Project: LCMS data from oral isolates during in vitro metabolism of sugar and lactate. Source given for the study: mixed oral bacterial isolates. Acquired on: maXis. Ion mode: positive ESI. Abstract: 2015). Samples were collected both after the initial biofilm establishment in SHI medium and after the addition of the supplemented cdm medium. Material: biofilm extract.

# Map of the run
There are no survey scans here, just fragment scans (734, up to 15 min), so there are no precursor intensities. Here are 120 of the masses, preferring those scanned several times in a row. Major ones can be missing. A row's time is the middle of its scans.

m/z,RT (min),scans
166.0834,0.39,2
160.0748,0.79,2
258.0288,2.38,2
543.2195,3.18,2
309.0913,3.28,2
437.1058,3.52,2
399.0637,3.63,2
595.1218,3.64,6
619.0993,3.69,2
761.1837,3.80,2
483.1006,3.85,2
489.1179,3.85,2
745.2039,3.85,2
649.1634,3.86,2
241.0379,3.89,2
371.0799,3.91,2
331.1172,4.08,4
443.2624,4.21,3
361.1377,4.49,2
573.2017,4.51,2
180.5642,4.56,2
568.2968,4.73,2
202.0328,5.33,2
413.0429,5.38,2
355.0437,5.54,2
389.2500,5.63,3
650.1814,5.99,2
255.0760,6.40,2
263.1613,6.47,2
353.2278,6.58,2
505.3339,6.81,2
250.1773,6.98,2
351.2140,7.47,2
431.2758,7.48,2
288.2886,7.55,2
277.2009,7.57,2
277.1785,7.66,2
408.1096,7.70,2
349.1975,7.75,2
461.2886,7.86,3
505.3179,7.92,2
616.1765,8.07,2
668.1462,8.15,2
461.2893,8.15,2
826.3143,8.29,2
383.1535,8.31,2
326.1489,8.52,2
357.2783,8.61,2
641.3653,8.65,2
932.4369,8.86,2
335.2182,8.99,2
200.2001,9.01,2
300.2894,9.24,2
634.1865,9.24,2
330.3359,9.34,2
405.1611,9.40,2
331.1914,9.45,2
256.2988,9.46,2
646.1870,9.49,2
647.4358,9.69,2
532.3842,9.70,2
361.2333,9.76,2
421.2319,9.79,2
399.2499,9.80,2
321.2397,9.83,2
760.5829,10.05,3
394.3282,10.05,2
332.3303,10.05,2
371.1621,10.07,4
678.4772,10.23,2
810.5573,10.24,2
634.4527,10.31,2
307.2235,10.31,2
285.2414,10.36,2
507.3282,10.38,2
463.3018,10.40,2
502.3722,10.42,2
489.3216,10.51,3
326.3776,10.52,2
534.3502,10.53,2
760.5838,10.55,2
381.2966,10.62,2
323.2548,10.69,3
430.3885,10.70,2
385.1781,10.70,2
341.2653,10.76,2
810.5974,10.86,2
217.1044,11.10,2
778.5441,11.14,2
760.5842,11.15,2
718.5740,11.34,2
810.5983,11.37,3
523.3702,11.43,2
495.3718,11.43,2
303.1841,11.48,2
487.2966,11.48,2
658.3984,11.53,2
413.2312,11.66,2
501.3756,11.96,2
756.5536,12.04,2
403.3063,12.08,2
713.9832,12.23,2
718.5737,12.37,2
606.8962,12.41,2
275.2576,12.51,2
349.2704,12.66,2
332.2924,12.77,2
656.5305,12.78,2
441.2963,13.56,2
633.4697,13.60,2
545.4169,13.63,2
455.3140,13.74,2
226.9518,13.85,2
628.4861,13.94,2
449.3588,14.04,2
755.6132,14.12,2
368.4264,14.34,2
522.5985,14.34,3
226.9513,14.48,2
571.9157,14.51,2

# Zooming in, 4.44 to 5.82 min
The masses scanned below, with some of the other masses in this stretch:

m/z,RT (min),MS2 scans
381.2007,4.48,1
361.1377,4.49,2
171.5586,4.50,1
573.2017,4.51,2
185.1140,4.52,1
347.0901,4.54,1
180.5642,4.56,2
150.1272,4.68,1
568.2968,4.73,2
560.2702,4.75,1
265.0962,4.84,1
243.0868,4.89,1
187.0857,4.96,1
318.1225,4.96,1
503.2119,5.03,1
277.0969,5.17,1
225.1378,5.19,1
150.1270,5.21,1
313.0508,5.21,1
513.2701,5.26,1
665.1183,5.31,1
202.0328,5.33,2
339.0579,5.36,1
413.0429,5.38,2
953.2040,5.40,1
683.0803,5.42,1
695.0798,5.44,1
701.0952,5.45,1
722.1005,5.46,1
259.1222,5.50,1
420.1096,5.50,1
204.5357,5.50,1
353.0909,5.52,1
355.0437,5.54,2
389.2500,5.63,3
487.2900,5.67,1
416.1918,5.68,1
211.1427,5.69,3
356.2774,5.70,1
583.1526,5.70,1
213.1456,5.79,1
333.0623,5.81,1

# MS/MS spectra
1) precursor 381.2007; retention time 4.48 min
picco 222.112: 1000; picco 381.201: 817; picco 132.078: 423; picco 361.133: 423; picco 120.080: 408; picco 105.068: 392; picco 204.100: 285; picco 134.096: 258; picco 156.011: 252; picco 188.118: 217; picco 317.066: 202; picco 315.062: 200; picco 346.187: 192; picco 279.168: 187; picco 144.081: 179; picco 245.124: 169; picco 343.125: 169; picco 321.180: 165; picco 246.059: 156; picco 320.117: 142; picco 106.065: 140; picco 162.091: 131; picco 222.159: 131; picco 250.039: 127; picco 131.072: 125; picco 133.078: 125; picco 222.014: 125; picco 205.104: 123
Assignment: Mass differences fit C2H4O2 to 321.180. No confident formula. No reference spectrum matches.

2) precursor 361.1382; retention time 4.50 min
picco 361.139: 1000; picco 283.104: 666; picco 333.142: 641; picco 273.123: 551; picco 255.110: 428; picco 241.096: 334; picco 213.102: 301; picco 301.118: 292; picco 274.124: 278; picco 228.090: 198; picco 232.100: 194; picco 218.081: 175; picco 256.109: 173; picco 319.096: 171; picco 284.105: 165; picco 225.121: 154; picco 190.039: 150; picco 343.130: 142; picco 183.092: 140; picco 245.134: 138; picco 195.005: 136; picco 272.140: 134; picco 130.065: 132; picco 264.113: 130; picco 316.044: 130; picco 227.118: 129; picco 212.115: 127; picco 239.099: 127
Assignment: Ion formula probably C18H21N2O6+. This scan alone may not settle the call. Confidence 0.72.
Peak formulas, by exact mass: m/z 361.139 C18H21N2O6+ (precursor); m/z 343.130 C18H19N2O5+; m/z 333.142 C17H21N2O5+; m/z 301.118 C16H17N2O4+; m/z 273.123 C15H17N2O3+; m/z 241.096 C14H13N2O2+; m/z 239.099 C11H15N2O4+; m/z 227.118 C14H15N2O+; m/z 218.081 C12H12NO3+; m/z 213.102 C13H13N2O+; m/z 183.092 C12H11N2+; m/z 130.065 C9H8N+

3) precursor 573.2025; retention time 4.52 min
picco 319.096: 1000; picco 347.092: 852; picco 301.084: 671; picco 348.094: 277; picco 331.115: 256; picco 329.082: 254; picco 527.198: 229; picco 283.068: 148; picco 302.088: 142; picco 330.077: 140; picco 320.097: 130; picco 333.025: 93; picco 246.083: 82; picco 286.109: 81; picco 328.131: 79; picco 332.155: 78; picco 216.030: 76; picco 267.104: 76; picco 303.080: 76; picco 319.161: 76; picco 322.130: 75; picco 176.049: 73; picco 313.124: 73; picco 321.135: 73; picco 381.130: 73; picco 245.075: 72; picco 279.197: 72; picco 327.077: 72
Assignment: Mass differences fit CH2O2 to 527.198. Tentative formulas, best first: C35H29N2O6+, score 0.10; C30H29N4O8+, score 0.09. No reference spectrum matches.

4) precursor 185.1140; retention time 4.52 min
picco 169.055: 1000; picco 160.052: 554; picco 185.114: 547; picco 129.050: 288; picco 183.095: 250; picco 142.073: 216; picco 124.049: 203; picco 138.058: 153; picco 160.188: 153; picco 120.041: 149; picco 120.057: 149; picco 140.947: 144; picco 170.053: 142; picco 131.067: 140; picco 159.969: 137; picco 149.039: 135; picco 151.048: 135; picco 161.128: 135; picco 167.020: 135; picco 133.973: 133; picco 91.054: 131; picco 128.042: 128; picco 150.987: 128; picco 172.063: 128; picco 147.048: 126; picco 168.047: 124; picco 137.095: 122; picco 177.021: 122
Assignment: Mass differences fit C4H8 to 129.050. No confident formula. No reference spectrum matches.

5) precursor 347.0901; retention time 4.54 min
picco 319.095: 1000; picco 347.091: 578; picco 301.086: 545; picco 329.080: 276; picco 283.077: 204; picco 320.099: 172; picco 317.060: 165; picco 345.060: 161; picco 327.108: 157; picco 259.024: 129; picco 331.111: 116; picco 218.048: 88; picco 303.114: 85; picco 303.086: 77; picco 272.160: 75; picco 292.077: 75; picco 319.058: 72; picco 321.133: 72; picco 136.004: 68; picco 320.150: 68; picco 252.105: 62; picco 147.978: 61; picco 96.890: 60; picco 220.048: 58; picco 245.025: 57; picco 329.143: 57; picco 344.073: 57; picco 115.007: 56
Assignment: Mass differences fit H2O to 329.080, CO to 319.095. Tentative formulas, best first: C13H19N2O7S+, score 0.10. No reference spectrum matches.

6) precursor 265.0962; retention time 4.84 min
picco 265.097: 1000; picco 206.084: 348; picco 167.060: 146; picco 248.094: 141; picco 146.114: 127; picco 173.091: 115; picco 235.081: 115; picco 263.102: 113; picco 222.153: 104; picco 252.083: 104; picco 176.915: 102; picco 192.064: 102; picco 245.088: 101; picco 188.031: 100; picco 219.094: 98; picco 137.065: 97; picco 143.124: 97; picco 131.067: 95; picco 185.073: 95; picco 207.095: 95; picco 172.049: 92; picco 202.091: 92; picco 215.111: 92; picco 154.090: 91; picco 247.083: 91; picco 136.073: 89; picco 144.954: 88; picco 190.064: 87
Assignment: Mass differences fit H2O to 247.083, HF to 245.088, C2H5NO2 to 190.064. No confident formula. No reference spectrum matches.

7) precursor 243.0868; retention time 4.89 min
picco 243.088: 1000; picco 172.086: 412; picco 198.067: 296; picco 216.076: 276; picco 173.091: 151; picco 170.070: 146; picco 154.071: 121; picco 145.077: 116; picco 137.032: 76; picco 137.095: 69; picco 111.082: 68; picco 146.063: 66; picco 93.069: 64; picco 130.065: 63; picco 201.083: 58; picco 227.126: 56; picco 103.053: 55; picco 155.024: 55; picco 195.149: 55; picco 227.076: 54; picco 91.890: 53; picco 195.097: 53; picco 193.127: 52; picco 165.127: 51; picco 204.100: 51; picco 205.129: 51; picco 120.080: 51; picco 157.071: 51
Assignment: Tentatively lumichrome, Cc1cc2nc3[nH]c(=O)[nH]c(=O)c3nc2cc1C (C12H10N4O2, [M+H]+).

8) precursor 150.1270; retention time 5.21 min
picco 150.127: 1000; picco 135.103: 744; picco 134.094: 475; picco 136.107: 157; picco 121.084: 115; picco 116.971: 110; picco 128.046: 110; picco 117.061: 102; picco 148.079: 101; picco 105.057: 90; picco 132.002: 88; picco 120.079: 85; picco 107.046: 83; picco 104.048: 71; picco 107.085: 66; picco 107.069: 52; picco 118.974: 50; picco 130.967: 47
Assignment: Tentative formulas, best first: C10H16N+, score 0.43. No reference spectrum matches.

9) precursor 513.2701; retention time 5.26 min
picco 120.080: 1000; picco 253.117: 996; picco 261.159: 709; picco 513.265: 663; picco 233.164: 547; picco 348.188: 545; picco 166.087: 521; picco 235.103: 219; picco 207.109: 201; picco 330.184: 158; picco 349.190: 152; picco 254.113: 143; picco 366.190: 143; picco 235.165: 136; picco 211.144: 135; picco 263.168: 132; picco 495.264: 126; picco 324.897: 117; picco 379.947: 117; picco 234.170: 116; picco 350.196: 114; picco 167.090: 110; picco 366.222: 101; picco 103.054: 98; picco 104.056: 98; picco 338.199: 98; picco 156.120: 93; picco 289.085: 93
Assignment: Ion formula probably C27H37N4O6+. Confidence 0.54.
Peak formulas, by exact mass: m/z 513.265 C27H37N4O6+ (precursor); m/z 495.264 C27H35N4O5+; m/z 366.222 C20H32NO5+; m/z 366.190 C19H28NO6+; m/z 350.196 C19H28NO5+; m/z 348.188 C18H26N3O4+; m/z 263.168 C10H23N4O4+; m/z 261.159 C15H21N2O2+; m/z 254.113 C11H16N3O4+; m/z 253.117 C12H17N2O4+; m/z 235.103 C7H15N4O5+; m/z 233.164 C14H21N2O+; m/z 211.144 C11H19N2O2+; m/z 207.109 C6H15N4O4+; m/z 166.087 C9H12NO2+; m/z 120.080 C8H10N+; m/z 103.054 C8H7+

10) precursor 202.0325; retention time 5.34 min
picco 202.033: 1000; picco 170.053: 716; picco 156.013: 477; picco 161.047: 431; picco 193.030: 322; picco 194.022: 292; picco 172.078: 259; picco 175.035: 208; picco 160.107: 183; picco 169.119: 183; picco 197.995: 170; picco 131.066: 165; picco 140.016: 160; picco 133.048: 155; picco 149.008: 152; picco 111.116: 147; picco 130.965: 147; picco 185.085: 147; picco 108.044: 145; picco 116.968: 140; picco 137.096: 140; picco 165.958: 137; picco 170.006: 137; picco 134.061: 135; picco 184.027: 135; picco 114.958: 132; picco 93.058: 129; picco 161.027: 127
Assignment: Mass differences fit CH4O to 170.006. No confident formula. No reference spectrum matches.

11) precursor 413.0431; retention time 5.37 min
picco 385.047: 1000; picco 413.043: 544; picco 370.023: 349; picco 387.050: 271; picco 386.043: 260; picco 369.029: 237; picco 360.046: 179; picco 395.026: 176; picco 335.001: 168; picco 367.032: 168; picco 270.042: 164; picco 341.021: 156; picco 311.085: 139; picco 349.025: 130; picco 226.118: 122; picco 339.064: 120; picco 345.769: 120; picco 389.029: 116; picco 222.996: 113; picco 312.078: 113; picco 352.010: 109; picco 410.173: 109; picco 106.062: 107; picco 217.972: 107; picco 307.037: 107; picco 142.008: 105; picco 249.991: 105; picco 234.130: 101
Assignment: Ion formula probably C21H14ClO7+.

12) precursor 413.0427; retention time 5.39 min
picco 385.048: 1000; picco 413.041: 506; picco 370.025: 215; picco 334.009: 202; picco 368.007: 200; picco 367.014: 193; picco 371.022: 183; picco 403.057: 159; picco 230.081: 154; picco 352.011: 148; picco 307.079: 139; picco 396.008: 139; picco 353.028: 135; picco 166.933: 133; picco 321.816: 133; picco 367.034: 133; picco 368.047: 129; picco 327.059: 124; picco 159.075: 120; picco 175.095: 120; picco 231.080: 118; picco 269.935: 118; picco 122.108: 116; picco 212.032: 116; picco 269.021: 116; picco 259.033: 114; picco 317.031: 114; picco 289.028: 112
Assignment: Mass differences fit CO to 385.048, CH2O2 to 367.034. No confident formula. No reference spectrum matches.

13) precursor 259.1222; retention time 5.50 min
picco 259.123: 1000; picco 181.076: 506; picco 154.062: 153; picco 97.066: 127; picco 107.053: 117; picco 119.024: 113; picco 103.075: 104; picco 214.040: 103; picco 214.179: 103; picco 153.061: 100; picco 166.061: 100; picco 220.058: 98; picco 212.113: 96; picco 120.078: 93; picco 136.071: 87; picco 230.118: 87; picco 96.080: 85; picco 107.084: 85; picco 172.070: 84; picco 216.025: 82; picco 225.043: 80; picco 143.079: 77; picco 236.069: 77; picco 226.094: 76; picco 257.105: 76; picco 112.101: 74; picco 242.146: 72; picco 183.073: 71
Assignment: Mass differences fit C6H6 to 181.076, C6H10O5 to 97.066. By mass alone: 97.066 C6H9O+. No confident formula. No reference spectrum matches.

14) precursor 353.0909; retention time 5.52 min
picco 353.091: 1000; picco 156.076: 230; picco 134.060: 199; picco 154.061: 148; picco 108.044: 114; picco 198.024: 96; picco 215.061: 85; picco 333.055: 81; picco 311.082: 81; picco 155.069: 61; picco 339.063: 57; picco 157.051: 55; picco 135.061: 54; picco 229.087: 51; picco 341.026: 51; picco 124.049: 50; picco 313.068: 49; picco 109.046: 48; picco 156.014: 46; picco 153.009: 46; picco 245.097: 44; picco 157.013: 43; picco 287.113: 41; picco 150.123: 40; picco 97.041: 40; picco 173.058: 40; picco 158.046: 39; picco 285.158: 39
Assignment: [M+H]+ of C14H16N4O5S; a weak lead is COc1cc(NS(=O)(=O)c2ccc(NC(C)=O)cc2)nc(OC)n1 or something close to it. Confidence 0.52. Likely class: Benzene and substituted derivatives.
Peak formulas, by exact mass: m/z 353.091 C14H17N4O5S+ (precursor); m/z 311.082 C12H15N4O4S+; m/z 287.113 C14H15N4O3+; m/z 229.087 C11H17O3S+; m/z 157.051 C8H5N4+; m/z 157.013 C6H5O5+; m/z 156.076 C6H10N3O2+; m/z 155.069 C8H11O3+; m/z 154.061 C6H8N3O2+; m/z 134.060 C8H8NO+; m/z 124.049 C5H6N3O+; m/z 108.044 C6H6NO+; m/z 97.041 C4H5N2O+
Candidates, with the chance of each: COc1cc(NS(=O)(=O)c2ccc(NC(C)=O)cc2)nc(OC)n1 as [M+H]+, p=31%; N4-Acetylsulfadimethoxine, COc1cc(OC)nc(NS(=O)(=O)c2ccc(NC(C)=O)cc2)n1 as [M+H]+, p=24%; sulfanitran, CC(=O)Nc1ccc(S(=O)(=O)Nc2ccc([N+](=O)[O-])cc2)cc1 as [M+NH4]+, p=6%; N4-Acetylsulfadoxine, COc1ncnc(NS(=O)(=O)c2ccc(NC(C)=O)cc2)c1OC as [M+H]+, p=4%; COc1cc(NS(=O)(=O)c2ccc(NC(C)=O)cc2)nc(CO)n1 as [M+H]+ (in silico), p=3%; something else, p=32%

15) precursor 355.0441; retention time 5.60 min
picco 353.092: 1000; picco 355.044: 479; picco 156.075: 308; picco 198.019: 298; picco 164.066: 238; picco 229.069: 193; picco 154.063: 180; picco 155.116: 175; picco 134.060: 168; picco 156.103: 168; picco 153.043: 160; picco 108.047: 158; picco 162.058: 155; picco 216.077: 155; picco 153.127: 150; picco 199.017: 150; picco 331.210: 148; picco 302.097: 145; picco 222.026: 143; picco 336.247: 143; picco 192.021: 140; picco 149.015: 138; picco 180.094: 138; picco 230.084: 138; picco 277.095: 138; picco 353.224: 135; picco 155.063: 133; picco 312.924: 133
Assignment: No confident formula. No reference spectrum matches.

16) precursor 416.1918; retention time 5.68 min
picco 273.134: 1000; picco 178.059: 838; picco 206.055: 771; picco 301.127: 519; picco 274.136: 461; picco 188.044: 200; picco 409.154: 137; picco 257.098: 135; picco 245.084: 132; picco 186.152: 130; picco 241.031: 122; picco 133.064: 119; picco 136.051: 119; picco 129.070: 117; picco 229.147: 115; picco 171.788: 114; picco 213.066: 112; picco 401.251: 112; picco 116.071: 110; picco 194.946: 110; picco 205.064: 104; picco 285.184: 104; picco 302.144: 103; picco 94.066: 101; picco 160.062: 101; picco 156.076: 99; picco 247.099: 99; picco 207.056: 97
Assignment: By mass alone: 116.071 C5H10NO2+, 94.066 C6H8N+. No confident formula. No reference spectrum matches.

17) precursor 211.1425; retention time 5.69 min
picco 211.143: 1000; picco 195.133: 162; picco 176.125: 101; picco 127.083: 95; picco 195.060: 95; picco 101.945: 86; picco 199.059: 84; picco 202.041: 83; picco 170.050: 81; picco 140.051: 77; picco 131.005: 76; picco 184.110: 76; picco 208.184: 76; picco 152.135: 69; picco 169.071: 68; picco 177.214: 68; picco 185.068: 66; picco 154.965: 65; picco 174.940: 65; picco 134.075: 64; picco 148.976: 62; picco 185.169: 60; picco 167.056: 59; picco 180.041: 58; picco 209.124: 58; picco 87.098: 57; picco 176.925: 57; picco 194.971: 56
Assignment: Ion formula probably C11H19N2O2+. This scan alone may not settle the call.

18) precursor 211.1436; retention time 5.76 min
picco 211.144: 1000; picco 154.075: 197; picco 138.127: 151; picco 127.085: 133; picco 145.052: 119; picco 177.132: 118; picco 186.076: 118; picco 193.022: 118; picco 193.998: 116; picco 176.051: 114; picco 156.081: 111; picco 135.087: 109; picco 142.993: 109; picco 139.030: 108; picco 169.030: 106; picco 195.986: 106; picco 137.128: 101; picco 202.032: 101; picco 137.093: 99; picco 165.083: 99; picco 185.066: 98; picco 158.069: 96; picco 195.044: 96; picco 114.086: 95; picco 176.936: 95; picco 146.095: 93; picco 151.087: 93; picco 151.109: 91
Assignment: Ion formula probably C11H19N2O2+. This scan alone may not settle the call.

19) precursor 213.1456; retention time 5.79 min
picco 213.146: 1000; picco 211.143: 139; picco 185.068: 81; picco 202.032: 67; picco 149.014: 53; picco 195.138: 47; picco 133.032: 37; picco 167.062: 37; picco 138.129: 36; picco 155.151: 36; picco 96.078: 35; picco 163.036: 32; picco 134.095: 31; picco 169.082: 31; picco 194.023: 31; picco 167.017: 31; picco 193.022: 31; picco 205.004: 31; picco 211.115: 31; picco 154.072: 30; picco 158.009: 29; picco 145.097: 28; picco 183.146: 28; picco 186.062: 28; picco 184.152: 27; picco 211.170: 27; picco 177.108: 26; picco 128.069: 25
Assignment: Mass differences fit C3H9N to 154.072. By mass alone: 138.129 C9H16N+. No confident formula. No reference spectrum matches.

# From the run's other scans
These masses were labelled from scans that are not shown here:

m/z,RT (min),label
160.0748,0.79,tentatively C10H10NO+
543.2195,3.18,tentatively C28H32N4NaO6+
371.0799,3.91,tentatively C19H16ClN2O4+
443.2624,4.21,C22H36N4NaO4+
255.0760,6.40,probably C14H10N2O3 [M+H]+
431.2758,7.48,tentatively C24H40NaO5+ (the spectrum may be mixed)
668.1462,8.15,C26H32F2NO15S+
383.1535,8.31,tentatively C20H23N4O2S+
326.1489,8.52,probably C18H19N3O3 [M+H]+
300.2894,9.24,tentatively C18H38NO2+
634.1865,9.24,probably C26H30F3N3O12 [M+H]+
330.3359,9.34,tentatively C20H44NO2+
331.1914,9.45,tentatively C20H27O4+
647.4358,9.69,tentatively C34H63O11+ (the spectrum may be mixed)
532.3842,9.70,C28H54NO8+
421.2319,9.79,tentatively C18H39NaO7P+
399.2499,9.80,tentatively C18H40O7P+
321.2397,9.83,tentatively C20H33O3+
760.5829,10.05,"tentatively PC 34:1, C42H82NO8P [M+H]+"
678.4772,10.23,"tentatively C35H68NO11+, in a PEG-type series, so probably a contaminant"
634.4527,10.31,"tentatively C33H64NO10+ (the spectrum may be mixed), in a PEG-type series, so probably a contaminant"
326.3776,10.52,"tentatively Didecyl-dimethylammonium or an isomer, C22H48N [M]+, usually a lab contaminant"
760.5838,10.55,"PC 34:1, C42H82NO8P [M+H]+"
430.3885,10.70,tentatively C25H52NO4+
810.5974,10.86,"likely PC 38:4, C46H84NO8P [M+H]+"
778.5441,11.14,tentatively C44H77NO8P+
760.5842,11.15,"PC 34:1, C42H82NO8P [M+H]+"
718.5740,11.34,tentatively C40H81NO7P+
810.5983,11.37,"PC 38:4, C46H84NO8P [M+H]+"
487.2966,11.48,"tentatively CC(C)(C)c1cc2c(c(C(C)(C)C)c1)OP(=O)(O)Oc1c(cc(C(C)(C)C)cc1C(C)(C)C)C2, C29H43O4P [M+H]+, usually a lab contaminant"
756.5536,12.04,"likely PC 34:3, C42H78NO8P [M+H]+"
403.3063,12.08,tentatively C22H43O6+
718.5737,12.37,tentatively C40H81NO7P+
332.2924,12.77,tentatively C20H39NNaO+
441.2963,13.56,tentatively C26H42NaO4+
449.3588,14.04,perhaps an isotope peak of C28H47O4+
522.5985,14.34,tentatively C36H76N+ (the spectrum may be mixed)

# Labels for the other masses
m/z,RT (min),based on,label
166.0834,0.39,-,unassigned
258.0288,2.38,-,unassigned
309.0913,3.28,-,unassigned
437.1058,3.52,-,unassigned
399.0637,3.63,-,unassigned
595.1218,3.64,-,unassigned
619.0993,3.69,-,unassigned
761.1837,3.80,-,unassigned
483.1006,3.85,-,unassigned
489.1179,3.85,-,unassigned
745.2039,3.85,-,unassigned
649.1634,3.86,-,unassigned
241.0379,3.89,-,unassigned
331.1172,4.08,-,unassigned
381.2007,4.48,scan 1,unassigned
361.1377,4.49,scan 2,tentatively C18H21N2O6+
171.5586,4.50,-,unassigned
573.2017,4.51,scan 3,unassigned
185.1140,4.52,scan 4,unassigned
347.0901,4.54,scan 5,unassigned
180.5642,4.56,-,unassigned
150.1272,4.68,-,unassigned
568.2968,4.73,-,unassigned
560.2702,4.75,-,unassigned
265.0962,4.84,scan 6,unassigned
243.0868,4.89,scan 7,"tentatively lumichrome, C12H10N4O2 [M+H]+"
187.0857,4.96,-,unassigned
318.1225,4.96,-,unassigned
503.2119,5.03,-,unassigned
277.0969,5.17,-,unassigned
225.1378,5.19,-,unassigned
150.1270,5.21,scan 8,unassigned
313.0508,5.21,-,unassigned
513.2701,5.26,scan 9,tentatively C27H37N4O6+
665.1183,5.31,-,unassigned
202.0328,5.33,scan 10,unassigned
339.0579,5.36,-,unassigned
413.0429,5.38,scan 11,tentatively C21H14ClO7+
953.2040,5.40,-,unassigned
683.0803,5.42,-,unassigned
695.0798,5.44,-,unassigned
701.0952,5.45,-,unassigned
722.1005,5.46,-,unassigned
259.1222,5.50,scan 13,unassigned
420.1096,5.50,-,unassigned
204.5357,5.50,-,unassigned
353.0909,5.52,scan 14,"tentatively COc1cc(NS(=O)(=O)c2ccc(NC(C)=O)cc2)nc(OC)n1 or an isomer, C14H16N4O5S [M+H]+, often an added standard"
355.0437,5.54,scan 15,unassigned
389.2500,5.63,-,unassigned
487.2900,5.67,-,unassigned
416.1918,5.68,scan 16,unassigned
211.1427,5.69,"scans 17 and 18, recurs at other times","tentatively C11H19N2O2+ (perhaps background, or a peak's tail)"
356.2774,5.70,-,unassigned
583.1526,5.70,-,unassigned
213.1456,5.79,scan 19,unassigned
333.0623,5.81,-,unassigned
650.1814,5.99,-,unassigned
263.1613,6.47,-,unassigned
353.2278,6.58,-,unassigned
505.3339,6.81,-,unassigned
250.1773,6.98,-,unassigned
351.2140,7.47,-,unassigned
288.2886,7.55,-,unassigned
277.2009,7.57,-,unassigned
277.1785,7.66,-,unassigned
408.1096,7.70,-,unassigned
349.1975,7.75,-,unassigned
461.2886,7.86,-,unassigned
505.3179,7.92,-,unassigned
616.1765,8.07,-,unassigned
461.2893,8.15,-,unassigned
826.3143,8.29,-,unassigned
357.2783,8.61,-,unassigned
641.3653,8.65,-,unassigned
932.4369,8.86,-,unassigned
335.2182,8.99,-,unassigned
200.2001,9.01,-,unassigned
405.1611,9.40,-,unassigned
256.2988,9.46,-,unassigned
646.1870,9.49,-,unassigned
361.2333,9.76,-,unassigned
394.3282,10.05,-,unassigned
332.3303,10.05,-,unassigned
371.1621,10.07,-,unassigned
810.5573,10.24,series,"likely an ethoxylated polymer, one of a series 44.026 Da apart in neutral mass"
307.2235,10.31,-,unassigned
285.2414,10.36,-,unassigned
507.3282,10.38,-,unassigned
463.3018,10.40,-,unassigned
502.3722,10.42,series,"likely an ethoxylated polymer, one of a series 44.026 Da apart in neutral mass"
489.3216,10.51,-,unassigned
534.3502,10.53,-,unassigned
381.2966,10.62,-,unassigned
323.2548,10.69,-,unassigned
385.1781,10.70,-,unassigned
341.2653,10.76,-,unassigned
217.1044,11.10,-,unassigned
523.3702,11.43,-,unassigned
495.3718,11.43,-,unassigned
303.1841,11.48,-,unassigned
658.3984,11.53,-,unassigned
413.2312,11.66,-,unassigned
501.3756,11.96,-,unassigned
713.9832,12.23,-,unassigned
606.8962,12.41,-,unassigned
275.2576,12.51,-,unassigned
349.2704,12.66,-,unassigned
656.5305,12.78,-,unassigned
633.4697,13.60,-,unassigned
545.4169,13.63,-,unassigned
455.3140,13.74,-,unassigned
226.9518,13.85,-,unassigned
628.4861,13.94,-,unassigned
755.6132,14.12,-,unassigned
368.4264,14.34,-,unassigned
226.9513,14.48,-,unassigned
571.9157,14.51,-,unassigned